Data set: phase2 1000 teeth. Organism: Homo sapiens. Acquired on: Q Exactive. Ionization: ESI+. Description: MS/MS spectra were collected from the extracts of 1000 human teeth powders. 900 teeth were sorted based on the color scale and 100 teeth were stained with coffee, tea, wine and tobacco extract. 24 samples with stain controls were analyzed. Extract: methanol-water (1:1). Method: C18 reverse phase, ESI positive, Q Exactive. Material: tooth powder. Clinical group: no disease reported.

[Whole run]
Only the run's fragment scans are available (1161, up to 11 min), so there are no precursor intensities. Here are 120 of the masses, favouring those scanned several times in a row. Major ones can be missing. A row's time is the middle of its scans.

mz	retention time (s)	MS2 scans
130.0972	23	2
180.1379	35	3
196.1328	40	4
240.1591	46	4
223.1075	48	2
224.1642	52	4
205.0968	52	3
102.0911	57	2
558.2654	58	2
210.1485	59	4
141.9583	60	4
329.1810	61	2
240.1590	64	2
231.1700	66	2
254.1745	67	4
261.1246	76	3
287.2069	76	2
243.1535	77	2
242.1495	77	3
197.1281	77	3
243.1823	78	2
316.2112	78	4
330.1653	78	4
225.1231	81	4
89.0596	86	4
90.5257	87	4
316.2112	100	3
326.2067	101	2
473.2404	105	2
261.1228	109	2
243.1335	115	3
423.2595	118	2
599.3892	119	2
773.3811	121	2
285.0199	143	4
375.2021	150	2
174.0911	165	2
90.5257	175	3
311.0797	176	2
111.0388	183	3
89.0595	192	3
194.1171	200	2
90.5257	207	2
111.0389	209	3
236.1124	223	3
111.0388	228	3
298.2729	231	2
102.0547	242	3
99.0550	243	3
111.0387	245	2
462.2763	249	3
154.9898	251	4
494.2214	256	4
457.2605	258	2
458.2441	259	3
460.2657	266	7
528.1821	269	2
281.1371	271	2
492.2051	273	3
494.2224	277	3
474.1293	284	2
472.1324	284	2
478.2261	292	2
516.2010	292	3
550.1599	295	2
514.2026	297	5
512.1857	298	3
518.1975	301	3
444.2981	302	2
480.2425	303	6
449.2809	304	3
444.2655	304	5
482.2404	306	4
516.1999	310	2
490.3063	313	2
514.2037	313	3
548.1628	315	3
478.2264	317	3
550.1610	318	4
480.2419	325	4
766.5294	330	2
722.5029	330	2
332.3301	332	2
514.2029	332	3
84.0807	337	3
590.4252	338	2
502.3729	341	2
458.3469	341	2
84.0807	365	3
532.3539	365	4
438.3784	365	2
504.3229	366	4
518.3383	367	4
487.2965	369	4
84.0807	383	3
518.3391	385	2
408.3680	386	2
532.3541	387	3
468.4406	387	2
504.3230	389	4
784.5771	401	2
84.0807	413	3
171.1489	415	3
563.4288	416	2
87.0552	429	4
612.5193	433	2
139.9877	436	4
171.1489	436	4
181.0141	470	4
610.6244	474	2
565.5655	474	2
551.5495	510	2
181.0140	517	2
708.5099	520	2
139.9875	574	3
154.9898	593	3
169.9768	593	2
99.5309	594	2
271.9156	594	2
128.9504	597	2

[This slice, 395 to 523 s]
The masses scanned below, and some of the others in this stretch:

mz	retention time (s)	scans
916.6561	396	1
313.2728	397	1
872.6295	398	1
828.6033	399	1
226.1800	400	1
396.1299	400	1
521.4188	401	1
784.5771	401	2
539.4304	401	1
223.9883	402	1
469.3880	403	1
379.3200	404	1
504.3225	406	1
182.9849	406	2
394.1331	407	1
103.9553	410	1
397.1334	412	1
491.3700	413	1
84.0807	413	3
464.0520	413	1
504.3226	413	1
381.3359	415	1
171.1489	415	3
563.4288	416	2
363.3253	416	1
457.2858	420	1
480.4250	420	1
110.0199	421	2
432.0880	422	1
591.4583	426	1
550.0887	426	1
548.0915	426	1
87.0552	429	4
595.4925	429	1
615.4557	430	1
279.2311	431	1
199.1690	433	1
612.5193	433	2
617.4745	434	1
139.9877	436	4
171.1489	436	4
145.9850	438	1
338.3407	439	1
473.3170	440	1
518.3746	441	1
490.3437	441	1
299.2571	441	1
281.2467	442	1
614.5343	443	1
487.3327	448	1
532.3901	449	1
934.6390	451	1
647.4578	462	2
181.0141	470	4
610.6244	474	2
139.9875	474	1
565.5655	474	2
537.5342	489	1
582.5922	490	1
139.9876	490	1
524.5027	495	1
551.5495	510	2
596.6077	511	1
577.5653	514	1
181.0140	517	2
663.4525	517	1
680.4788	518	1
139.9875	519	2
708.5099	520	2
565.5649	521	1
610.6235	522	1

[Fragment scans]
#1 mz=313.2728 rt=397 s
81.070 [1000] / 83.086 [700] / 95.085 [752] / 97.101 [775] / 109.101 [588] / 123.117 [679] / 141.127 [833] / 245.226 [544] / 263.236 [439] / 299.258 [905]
The ion is C19H37O3+. Estimated probability 0.99.
Fragment ions:
- 81.070 C6H9+
- 83.086 C6H11+
- 95.085 C7H11+
- 97.101 C7H13+
- 109.101 C8H13+
- 123.117 C9H15+ (C10H22O3 lost)
- 141.127 C9H17O+ (C10H20O2 lost)
- 245.226 C18H29+
- 263.236 C18H31O+
- 299.258 C18H35O3+ (CH2 lost)

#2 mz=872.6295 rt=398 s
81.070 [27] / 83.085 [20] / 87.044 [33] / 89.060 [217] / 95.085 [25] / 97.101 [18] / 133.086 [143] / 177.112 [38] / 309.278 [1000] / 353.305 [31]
Ion C44H90NO15+, likely [M+NH4]+ of C44H86O15; structure open. Estimated probability 0.93.
Possible structures for C44H86O15 [M+NH4]+ (probability):
- CCCCCCCCC=CCCCCCCCC(=O)OCCOCCOCCOCCOCCOCCOCCOCCOCCOCCOCCOCCOCCO (in silico), p=0.20
- not listed, p=0.80
Fragment ions:
- 89.060 C4H9O2+
- 133.086 C6H13O3+
- 309.278 C20H37O2+

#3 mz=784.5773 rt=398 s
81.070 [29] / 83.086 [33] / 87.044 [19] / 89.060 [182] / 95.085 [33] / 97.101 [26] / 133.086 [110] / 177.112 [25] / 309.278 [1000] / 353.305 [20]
Ion C40H82NO13+, likely [M+NH4]+ of C40H78O13; structure open. Estimated probability 0.98.
Possible structures for C40H78O13 [M+NH4]+ (probability):
- CCCCCCCCC=CCCCCCCCC(=O)OCCOCCOCCOCCOCCOCCOCCOCCOCCOCCOCCO (in silico), p=0.20
- not listed, p=0.80
Fragment ions:
- 89.060 C4H9O2+
- 133.086 C6H13O3+
- 309.278 C20H37O2+

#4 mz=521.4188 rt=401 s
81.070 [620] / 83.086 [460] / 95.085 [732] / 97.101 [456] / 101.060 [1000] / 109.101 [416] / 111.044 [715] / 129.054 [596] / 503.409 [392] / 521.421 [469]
Ion formula probably C32H57O5+. Estimated probability 0.72.
Fragment ions:
- 81.070 C6H9+
- 83.086 C6H11+
- 95.085 C7H11+
- 97.101 C7H13+
- 101.060 C5H9O2+
- 109.101 C8H13+
- 111.044 C6H7O2+
- 129.054 C6H9O3+
- 503.409 C32H55O4+ (H2O lost)
- 521.421 precursor

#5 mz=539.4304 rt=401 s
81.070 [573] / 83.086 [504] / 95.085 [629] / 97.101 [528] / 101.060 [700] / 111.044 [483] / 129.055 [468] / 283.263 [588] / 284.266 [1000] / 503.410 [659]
Ion formula probably C32H59O6+. Another ion of the same compound would help confirm this. Estimated probability 0.65.
Fragment ions:
- 81.070 C6H9+
- 83.086 C6H11+
- 95.085 C7H11+
- 97.101 C7H13+
- 101.060 C5H9O2+
- 111.044 C6H7O2+
- 129.055 C6H9O3+
- 283.263 C18H35O2+
- 503.410 C32H55O4+ (2 H2O lost)

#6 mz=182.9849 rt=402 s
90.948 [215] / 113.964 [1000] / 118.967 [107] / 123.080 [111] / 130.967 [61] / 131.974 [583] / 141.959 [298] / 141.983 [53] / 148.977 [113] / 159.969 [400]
Reads as inorganic or metal-containing ion. Estimated probability 0.80.

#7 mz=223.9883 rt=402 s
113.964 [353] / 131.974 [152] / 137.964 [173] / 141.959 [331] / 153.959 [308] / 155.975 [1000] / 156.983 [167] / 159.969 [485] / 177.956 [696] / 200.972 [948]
Reads as inorganic or metal-containing ion. Estimated probability 0.80.

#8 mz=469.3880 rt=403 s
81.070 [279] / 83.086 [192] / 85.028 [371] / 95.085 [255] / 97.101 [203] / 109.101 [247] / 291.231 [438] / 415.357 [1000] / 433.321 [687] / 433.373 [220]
Ion formula probably C28H53O5+. This scan alone may not settle the call. Estimated probability 0.72.
Fragment ions:
- 81.070 C6H9+
- 83.086 C6H11+
- 85.028 C4H5O2+
- 95.085 C7H11+
- 97.101 C7H13+
- 109.101 C8H13+
- 415.357 C28H47O2+ (3 H2O lost)

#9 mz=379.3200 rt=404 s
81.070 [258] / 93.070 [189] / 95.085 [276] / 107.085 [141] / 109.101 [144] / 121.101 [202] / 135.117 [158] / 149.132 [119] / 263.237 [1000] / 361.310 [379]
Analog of FA 18:3;O; mass difference +84.0939, +C6H12. Likely C24H42O3, observed as [M+H]+. Reads as C6H12 more (longer chain). The formula is firmer than the structure.
Fragment ions:
- 81.070 C6H9+
- 93.070 C7H9+
- 95.085 C7H11+
- 107.085 C8H11+
- 109.101 C8H13+
- 121.101 C9H13+
- 135.117 C10H15+
- 149.132 C11H17+
- 263.237 C18H31O+ (C6H12O2 lost)
- 361.310 C24H41O2+ (H2O lost)

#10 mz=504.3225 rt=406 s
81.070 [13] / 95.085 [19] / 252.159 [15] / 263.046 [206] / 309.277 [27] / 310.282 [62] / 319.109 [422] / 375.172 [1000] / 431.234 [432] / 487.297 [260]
Tentatively CC(C)(C)c1cc2c(c(C(C)(C)C)c1)OP(=O)(O)Oc1c(cc(C(C)(C)C)cc1C(C)(C)C)C2 (C29H43O4P, [M+NH4]+). Estimated probability 0.63.
Possible structures for C29H43O4P [M+NH4]+ (probability):
- CC(C)(C)c1cc2c(c(C(C)(C)C)c1)OP(=O)(O)Oc1c(cc(C(C)(C)C)cc1C(C)(C)C)C2, p=0.63
- not listed, p=0.37
Fragment ions:
- 263.046 C13H12O4P+
- 319.109 C17H20O4P+ (C12H27N lost)
- 375.172 C21H28O4P+ (C8H19N lost)
- 431.234 C25H36O4P+ (C4H11N lost)
- 487.297 C29H44O4P+ (NH3 lost)

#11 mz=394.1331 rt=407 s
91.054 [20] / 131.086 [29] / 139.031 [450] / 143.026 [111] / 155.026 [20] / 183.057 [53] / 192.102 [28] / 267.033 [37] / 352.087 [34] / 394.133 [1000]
Small ions: 131.086 C10H11+. Candidate ion formulas, none certain: C21H26Cl2NO2+, score 0.37.

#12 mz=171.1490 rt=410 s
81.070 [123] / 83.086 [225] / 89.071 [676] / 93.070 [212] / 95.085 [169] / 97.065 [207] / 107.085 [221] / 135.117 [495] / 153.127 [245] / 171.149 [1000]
Ion C9H19N2O+, likely [M+H]+ of C9H18N2O; structure open. Estimated probability 0.86.
Fragment ions:
- 81.070 C6H9+ (C3H10N2O lost)
- 83.086 C6H11+ (C3H8N2O lost)
- 89.071 C3H9N2O+ (C6H10 lost)
- 93.070 C7H9+
- 95.085 C7H11+ (C2H8N2O lost)
- 97.065 C6H9O+ (C3H10N2 lost)
- 107.085 C8H11+
- 171.149 precursor

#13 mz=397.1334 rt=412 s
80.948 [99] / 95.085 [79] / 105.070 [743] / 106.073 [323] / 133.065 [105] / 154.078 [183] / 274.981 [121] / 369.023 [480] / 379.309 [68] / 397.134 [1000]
Small ions: 105.070 C8H9+, 95.085 C7H11+.

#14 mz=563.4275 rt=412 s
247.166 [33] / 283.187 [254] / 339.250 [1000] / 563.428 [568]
Ion formula probably C32H60NaO6+. Estimated probability 0.67.
Fragment ions:
- 283.187 C14H28NaO4+
- 339.250 C18H36NaO4+
- 563.428 precursor

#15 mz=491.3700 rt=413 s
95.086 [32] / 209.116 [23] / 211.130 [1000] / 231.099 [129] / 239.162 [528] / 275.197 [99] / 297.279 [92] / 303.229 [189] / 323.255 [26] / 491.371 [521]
Ion formula probably C30H51O5+. This scan alone may not settle the call. Some main peaks are unassigned, so the spectrum may be mixed.

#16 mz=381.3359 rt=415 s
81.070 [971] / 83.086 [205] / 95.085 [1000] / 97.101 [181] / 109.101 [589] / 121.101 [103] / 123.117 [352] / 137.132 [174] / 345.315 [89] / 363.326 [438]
Tentatively the lipid FA 24:1;O2 (C24H46O4, [M+H-H2O]+). Estimated probability 0.67.
Fragment ions:
- 81.070 C6H9+
- 83.086 C6H11+
- 95.085 C7H11+
- 97.101 C7H13+
- 109.101 C8H13+
- 121.101 C9H13+
- 123.117 C9H15+
- 137.132 C10H17+
- 345.315 C24H41O+ (2 H2O lost)
- 363.326 C24H43O2+ (H2O lost)

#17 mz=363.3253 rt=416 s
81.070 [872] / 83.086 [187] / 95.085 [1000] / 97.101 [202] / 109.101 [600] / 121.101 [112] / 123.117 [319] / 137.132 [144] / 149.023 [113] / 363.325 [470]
Comes out with scan 16, and together they fit one molecule, C24H46O4, as [M+H-H2O]+ there and [M+H-2H2O]+ here. So this ion is probably C24H43O2+.
Fragment ions:
- 81.070 C6H9+
- 83.086 C6H11+
- 95.085 C7H11+
- 97.101 C7H13+
- 109.101 C8H13+
- 121.101 C9H13+
- 123.117 C9H15+
- 137.132 C10H17+
- 363.325 precursor

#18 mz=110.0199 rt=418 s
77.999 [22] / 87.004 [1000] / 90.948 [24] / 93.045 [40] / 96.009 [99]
Reads as inorganic or metal-containing ion. Estimated probability 0.92.

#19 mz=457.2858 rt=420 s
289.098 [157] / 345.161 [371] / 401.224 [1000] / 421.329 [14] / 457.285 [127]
Ion C28H42O3P+, likely [M+H]+ of C28H41O3P; structure open. Estimated probability 0.71.
Possible structures for C28H41O3P [M+H]+ (probability):
- CC(C)(C)c1cc(C(C)(C)C)c2op(O)oc3c(C(C)(C)C)cc(C(C)(C)C)cc3c2c1, p=0.27
- not listed, p=0.73
Fragment ions:
- 289.098 C16H18O3P+ (C12H24 lost)
- 345.161 C20H26O3P+ (C8H16 lost)
- 401.224 C24H34O3P+ (C4H8 lost)
- 457.285 precursor

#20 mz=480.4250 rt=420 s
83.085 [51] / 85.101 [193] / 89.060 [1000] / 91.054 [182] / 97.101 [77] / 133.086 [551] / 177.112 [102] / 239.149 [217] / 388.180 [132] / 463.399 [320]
Tentatively 2-[2-[2-[2-(2-hexadecoxyethoxy)ethoxy]ethoxy]ethoxy]ethanol, CCCCCCCCCCCCCCCCOCCOCCOCCOCCOCCO or a related isomer (C26H54O6, [M+NH4]+). Estimated probability 0.68. Class: Organooxygen compounds.
Fragment ions:
- 83.085 C6H11+
- 85.101 C6H13+
- 91.054 C7H7+
- 97.101 C7H13+
- 239.149 C10H23O6+
- 463.399 C26H55O6+ (NH3 lost)

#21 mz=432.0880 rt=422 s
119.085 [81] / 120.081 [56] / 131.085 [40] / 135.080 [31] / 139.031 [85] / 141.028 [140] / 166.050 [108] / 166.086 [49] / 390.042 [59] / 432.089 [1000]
Mass differences fit C3H6 to 390.042. Small ions: 135.080 C9H11O+, 131.085 C10H11+, 120.081 C8H10N+, 119.085 C9H11+. Often a marker: 120.081 (phenylalanine immonium); isomers are possible.

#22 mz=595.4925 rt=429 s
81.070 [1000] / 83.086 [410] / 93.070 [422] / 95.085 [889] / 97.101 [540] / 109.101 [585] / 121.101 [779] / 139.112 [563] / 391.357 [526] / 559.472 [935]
The ion is C36H67O6+. Estimated probability 0.92. Class: Fatty Acyls.
Fragment ions:
- 81.070 C6H9+
- 83.086 C6H11+
- 93.070 C7H9+
- 95.085 C7H11+
- 97.101 C7H13+
- 109.101 C8H13+
- 121.101 C9H13+
- 139.112 C9H15O+
- 391.357 C26H47O2+
- 559.472 C36H63O4+ (2 H2O lost)

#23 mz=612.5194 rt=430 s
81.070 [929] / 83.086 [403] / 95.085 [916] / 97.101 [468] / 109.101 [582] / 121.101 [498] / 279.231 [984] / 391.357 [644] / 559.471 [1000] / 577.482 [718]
Ion C36H70NO6+, likely [M+NH4]+ of C36H66O6; structure open. Estimated probability 0.92.
Fragment ions:
- 81.070 C6H9+
- 83.086 C6H11+
- 95.085 C7H11+
- 97.101 C7H13+
- 109.101 C8H13+
- 121.101 C9H13+
- 279.231 C18H31O2+
- 391.357 C26H47O2+
- 559.471 C36H63O4+ (2 H2O + NH3 lost)
- 577.482 C36H65O5+ (H2O + NH3 lost)

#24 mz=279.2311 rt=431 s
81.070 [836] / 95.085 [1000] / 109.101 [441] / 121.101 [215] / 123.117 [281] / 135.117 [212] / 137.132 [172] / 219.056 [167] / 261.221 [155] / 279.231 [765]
FA 18:3, C18H30O2, [M+H]+ (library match). Double-bond position and branching are not determined.
Fragment ions:
- 81.070 C6H9+ (C12H22O2 lost)
- 95.085 C7H11+ (C11H20O2 lost)
- 109.101 C8H13+ (C10H18O2 lost)
- 121.101 C9H13+ (C9H18O2 lost)
- 123.117 C9H15+ (C9H16O2 lost)
- 135.117 C10H15+ (C8H16O2 lost)
- 137.132 C10H17+ (C8H14O2 lost)
- 261.221 C18H29O+ (H2O lost)
- 279.231 precursor

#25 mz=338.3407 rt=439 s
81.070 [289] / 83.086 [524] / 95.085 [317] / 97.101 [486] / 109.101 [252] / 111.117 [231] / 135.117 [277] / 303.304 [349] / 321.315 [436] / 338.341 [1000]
[M+H]+ of FA 22:1 amide, C22H43NO; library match, given at the level the spectrum supports. (fatty acid amide).
Fragment ions:
- 81.070 C6H9+
- 83.086 C6H11+
- 95.085 C7H11+
- 97.101 C7H13+
- 109.101 C8H13+
- 111.117 C8H15+
- 135.117 C10H15+
- 303.304 C22H39+ (H2O + NH3 lost)
- 321.315 C22H41O+ (NH3 lost)
- 338.341 precursor

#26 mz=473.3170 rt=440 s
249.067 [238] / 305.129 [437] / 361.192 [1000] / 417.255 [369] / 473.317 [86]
Ion C29H46O3P+, likely [M+H]+ of C29H45O3P; structure open. Estimated probability 0.93. Class: Benzene and substituted derivatives.
Possible structures for C29H45O3P [M+H]+ (probability):
- CC(C)(C)c1ccc(OP(C)(=O)Oc2ccc(C(C)(C)C)cc2C(C)(C)C)c(C(C)(C)C)c1, p=0.25
- bis(2,4-ditert-butylphenyl) methyl phosphite, COP(Oc1ccc(C(C)(C)C)cc1C(C)(C)C)Oc1ccc(C(C)(C)C)cc1C(C)(C)C, p=0.14
- Cc1cc(C(C)(C)C)c(OP(O)Oc2ccc(C(C)(C)C)cc2C(C)(C)C)c(C(C)(C)C)c1, p=0.11
- not listed, p=0.50
Fragment ions:
- 249.067 C13H14O3P+
- 305.129 C17H22O3P+ (C12H24 lost)
- 361.192 C21H30O3P+ (C8H16 lost)
- 417.255 C25H38O3P+ (C4H8 lost)
- 473.317 precursor

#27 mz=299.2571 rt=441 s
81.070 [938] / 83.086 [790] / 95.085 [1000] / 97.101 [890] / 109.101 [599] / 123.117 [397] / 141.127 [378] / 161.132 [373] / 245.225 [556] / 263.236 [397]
The ion is C18H35O3+. Estimated probability 1.00.
Fragment ions:
- 81.070 C6H9+
- 83.086 C6H11+
- 95.085 C7H11+
- 97.101 C7H13+
- 109.101 C8H13+ (C10H22O3 lost)
- 123.117 C9H15+ (C9H20O3 lost)
- 141.127 C9H17O+ (C9H18O2 lost)
- 161.132 C12H17+
- 245.225 C18H29+ (3 H2O lost)
- 263.236 C18H31O+ (2 H2O lost)

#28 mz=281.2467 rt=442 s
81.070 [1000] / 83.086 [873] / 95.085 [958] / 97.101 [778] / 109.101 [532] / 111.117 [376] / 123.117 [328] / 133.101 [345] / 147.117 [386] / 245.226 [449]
The ion is C18H33O2+. Estimated probability 1.00.
Fragment ions:
- 81.070 C6H9+
- 83.086 C6H11+ (C12H22O2 lost)
- 95.085 C7H11+ (C11H22O2 lost)
- 97.101 C7H13+ (C11H20O2 lost)
- 109.101 C8H13+ (C10H20O2 lost)
- 111.117 C8H15+ (C10H18O2 lost)
- 123.117 C9H15+ (C9H18O2 lost)
- 133.101 C10H13+
- 147.117 C11H15+
- 245.226 C18H29+ (2 H2O lost)

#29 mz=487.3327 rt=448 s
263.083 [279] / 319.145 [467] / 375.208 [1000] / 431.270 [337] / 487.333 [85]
Ion C30H48O3P+, likely [M+H]+ of C30H47O3P; structure open. Estimated probability 0.98. Class: Benzene and substituted derivatives.
Possible structures for C30H47O3P [M+H]+ (probability):
- CCP(=O)(Oc1ccc(C(C)(C)C)cc1C(C)(C)C)Oc1ccc(C(C)(C)C)cc1C(C)(C)C (in silico), p=0.08
- bis(2,4-ditert-butyl-6-methylphenyl) hydrogen phosphite, Cc1cc(C(C)(C)C)cc(C(C)(C)C)c1OP(O)Oc1c(C)cc(C(C)(C)C)cc1C(C)(C)C, p=0.06
- bis(2,4-ditert-butylphenyl) ethyl phosphite, CCOP(Oc1ccc(C(C)(C)C)cc1C(C)(C)C)Oc1ccc(C(C)(C)C)cc1C(C)(C)C, p=0.04
- bis(2,6-ditert-butyl-4-methylphenyl) hydrogen phosphite, Cc1cc(C(C)(C)C)c(OP(O)Oc2c(C(C)(C)C)cc(C)cc2C(C)(C)C)c(C(C)(C)C)c1, p=0.04
- not listed, p=0.78
Fragment ions:
- 263.083 C14H16O3P+
- 319.145 C18H24O3P+ (C12H24 lost)
- 375.208 C22H32O3P+ (C8H16 lost)
- 431.270 C26H40O3P+ (C4H8 lost)
- 487.333 precursor

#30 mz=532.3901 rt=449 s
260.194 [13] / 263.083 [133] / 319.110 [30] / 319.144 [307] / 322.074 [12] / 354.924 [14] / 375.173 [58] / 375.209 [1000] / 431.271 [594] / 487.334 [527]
The ion is C32H55NO3P+. Estimated probability 0.98.
Fragment ions:
- 263.083 C14H16O3P+
- 319.144 C18H24O3P+
- 375.209 C22H32O3P+ (C10H23N lost)
- 431.271 C26H40O3P+ (C6H15N lost)
- 487.334 C30H48O3P+ (C2H7N lost)

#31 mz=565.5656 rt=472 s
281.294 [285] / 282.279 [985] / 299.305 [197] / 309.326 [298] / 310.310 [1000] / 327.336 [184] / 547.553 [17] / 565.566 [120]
The ion is C36H73N2O2+. Estimated probability 1.00. Class: Fatty Acyls.
Fragment ions:
- 281.294 C18H37N2+
- 282.279 C18H36NO+
- 299.305 C18H39N2O+
- 309.326 C20H41N2+
- 310.310 C20H40NO+
- 327.336 C20H43N2O+
- 565.566 precursor

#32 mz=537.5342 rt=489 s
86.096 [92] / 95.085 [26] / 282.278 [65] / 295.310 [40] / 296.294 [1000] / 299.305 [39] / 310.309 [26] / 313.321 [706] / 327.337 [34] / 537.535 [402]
Ion C34H69N2O2+, likely [M+H]+ of C34H68N2O2; structure open. Estimated probability 0.94. Class: Fatty Acyls.
Possible structures for C34H68N2O2 [M+H]+ (probability):
- CCCCCCCCCCCCCCC(=O)NCCCCNC(=O)CCCCCCCCCCCCCC (in silico), p=0.14
- not listed, p=0.86
Fragment ions:
- 86.096 C5H12N+
- 282.278 C18H36NO+
- 296.294 C19H38NO+
- 313.321 C19H41N2O+
- 537.535 precursor

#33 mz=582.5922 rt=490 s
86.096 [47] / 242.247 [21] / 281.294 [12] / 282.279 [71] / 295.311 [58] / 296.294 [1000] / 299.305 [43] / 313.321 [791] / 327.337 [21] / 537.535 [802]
Tentatively N-[2-(hexadecanoylamino)ethyl]octadecanamide, CCCCCCCCCCCCCCCCCC(=O)NCCNC(=O)CCCCCCCCCCCCCCC or a related isomer (C36H72N2O2, [M+NH4]+). This scan alone may not settle the call. Estimated probability 0.59.
Fragment ions:
- 86.096 C5H12N+
- 282.279 C18H36NO+
- 295.311 C19H39N2+
- 296.294 C19H38NO+
- 299.305 C18H39N2O+
- 313.321 C19H41N2O+
- 537.535 C34H69N2O2+ (C2H7N lost)

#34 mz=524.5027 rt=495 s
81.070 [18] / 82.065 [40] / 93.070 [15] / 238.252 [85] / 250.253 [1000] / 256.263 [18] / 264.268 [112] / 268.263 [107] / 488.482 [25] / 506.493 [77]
Ion C33H66NO3+, likely [M+H]+ of C33H65NO3; structure open. Estimated probability 0.97.
Fragment ions:
- 82.065 C5H8N+
- 238.252 C16H32N+
- 250.253 C17H32N+
- 264.268 C18H34N+
- 268.263 C17H34NO+
- 506.493 C33H64NO2+ (H2O lost)

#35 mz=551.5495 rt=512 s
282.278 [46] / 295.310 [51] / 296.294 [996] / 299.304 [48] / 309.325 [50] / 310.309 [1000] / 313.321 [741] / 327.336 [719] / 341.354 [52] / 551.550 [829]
Ion C35H71N2O2+, likely [M+H]+ of C35H70N2O2; structure open. Estimated probability 0.78. Class: Fatty Acyls.
Possible structures for C35H70N2O2 [M+H]+ (probability):
- N-[3-(hexadecanoylamino)propyl]hexadecanamide, CCCCCCCCCCCCCCCC(=O)NCCCNC(=O)CCCCCCCCCCCCCCC, p=0.16
- N-[2-(hexadecanoylamino)ethyl]heptadecanamide, CCCCCCCCCCCCCCCCC(=O)NCCNC(=O)CCCCCCCCCCCCCCC, p=0.08
- N-[2-(hexadecanoylamino)propyl]hexadecanamide, CCCCCCCCCCCCCCCC(=O)NCC(C)NC(=O)CCCCCCCCCCCCCCC, p=0.05
- not listed, p=0.71
Fragment ions:
- 282.278 C18H36NO+
- 295.310 C19H39N2+
- 296.294 C19H38NO+
- 299.304 C18H39N2O+
- 309.325 C20H41N2+
- 310.309 C20H40NO+
- 313.321 C19H41N2O+
- 327.336 C20H43N2O+
- 551.550 precursor

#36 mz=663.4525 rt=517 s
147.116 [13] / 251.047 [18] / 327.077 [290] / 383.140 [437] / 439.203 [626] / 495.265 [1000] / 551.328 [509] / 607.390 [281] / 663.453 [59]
[M+H]+, C42H63O4P, CC(C)(C)c1ccc(OP(=O)(Oc2ccc(C(C)(C)C)cc2C(C)(C)C)Oc2ccc(C(C)(C)C)cc2C(C)(C)C)c(C(C)(C)C)c1, Tris(2,4-di-tert-butylphenyl)phosphate [level 2].
Fragment ions:
- 383.140 C22H24O4P+
- 439.203 C26H32O4P+
- 495.265 C30H40O4P+ (C12H24 lost)
- 551.328 C34H48O4P+ (C8H16 lost)
- 607.390 C38H56O4P+ (C4H8 lost)
- 663.453 precursor

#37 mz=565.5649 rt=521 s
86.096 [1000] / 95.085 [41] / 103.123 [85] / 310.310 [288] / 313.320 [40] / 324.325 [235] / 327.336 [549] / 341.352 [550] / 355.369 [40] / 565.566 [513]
Ion C36H73N2O2+, likely [M+H]+ of C36H72N2O2; structure open. Estimated probability 1.00. Class: Fatty Acyls.
Possible structures for C36H72N2O2 [M+H]+ (probability):
- CCCCCCCCCCCCCCCC(=O)NCCCCCNC(=O)CCCCCCCCCCCCCC (in silico), p=0.19
- N-[4-(hexadecanoylamino)butyl]hexadecanamide, CCCCCCCCCCCCCCCC(=O)NCCCCNC(=O)CCCCCCCCCCCCCCC, p=0.08
- not listed, p=0.73
Fragment ions:
- 86.096 C5H12N+
- 95.085 C7H11+
- 103.123 C5H15N2+
- 310.310 C20H40NO+
- 313.320 C19H41N2O+
- 324.325 C21H42NO+
- 327.336 C20H43N2O+
- 341.352 C21H45N2O+
- 565.566 precursor

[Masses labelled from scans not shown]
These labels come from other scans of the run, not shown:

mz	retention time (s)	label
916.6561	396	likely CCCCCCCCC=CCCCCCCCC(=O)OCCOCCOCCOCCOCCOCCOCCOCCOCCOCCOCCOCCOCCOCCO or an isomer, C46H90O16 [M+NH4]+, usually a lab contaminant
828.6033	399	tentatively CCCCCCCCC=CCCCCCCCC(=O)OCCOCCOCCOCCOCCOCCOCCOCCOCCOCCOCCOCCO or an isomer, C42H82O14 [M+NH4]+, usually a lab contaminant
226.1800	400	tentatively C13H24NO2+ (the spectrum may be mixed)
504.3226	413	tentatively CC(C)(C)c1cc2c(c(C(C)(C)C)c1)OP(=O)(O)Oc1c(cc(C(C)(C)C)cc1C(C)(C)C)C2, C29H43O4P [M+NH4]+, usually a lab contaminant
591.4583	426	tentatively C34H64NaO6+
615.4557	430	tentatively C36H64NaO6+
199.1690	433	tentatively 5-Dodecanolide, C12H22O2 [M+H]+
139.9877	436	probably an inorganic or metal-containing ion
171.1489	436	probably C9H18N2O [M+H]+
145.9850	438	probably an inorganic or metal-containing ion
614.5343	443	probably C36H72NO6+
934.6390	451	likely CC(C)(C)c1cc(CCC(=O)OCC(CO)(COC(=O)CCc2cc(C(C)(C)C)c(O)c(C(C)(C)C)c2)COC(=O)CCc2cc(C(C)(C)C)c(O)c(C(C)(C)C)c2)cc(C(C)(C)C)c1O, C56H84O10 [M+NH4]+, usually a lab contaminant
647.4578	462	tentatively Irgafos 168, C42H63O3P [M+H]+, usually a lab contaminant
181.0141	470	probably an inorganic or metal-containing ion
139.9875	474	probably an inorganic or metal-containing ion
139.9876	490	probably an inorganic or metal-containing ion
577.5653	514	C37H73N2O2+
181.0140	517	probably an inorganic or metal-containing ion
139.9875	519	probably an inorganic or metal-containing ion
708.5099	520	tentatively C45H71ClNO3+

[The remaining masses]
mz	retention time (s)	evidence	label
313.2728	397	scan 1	C19H37O3+
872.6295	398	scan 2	probably C44H86O15 [M+NH4]+
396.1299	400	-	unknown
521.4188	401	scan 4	tentatively C32H57O5+
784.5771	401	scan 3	probably C40H78O13 [M+NH4]+
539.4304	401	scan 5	tentatively C32H59O6+
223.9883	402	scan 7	probably an inorganic or metal-containing ion
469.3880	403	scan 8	tentatively C28H53O5+
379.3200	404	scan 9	probably C24H42O3 [M+H]+
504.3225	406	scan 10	tentatively CC(C)(C)c1cc2c(c(C(C)(C)C)c1)OP(=O)(O)Oc1c(cc(C(C)(C)C)cc1C(C)(C)C)C2, C29H43O4P [M+NH4]+, usually a lab contaminant
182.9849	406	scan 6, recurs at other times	probably an inorganic or metal-containing ion (perhaps background, or a peak's tail)
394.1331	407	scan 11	unknown
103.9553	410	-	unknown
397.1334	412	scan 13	unknown
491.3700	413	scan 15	tentatively C30H51O5+ (the spectrum may be mixed)
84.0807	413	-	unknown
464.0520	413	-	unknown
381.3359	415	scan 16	tentatively FA 24:1;O2, C24H46O4 [M+H-H2O]+
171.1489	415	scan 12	probably C9H18N2O [M+H]+
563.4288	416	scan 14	tentatively C32H60NaO6+
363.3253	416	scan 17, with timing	probably [M+H-2H2O]+ of the molecule that gives 381.3359 (tentatively FA 24:1;O2)
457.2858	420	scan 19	probably C28H41O3P [M+H]+
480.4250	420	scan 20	tentatively 2-[2-[2-[2-(2-hexadecoxyethoxy)ethoxy]ethoxy]ethoxy]ethanol or an isomer, C26H54O6 [M+NH4]+, usually a lab contaminant
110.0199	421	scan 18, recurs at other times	probably an inorganic or metal-containing ion (perhaps background, or a peak's tail)
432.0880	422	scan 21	unknown
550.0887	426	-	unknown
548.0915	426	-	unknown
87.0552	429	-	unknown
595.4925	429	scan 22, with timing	probably [M+H]+ of the molecule that gives 612.5193 (C36H66O6)
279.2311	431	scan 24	putatively FA 18:3, C18H30O2 [M+H]+
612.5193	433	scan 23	probably C36H66O6 [M+NH4]+
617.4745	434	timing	probably [M+Na]+ of the molecule that gives 612.5193 (C36H66O6)
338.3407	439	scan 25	putatively FA 22:1 amide, C22H43NO [M+H]+, usually a lab contaminant
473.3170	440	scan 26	probably C29H45O3P [M+H]+
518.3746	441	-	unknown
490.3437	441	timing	probably [M+NH4]+ of the molecule that gives 473.3170 (C29H45O3P)
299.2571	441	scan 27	C18H35O3+
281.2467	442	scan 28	C18H33O2+
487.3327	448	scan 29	probably C30H47O3P [M+H]+
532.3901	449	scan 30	C32H55NO3P+
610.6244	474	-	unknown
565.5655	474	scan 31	C36H73N2O2+
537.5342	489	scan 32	probably C34H68N2O2 [M+H]+
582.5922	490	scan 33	tentatively N-[2-(hexadecanoylamino)ethyl]octadecanamide or an isomer, C36H72N2O2 [M+NH4]+, usually a lab contaminant
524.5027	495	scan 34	probably C33H65NO3 [M+H]+
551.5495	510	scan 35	probably C35H70N2O2 [M+H]+
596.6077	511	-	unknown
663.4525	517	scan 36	putatively Tris(2,4-di-tert-butylphenyl)phosphate, C42H63O4P [M+H]+, usually a lab contaminant
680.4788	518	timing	probably [M+NH4]+ of the molecule that gives 663.4525 (putatively Tris(2,4-di-tert-butylphenyl)phosphate), usually a lab contaminant
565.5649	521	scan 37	probably C36H72N2O2 [M+H]+
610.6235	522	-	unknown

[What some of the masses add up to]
- At 415 s, 2 masses probably come from one molecule, tentatively FA 24:1;O2 (C24H46O4): 381.3359 [M+H-H2O]+ and 363.3253 [M+H-2H2O]+.
- At 433 s, 3 masses probably come from one molecule, C36H66O6: 612.5193 [M+NH4]+, 595.4925 [M+H]+ and 617.4745 [M+Na]+.
- At 440 s, 2 masses probably come from one molecule, C29H45O3P: 473.3170 [M+H]+ and 490.3437 [M+NH4]+.
- At 517 s, 2 masses probably come from one molecule, putatively Tris(2,4-di-tert-butylphenyl)phosphate (C42H63O4P), usually a lab contaminant: 663.4525 [M+H]+ and 680.4788 [M+NH4]+.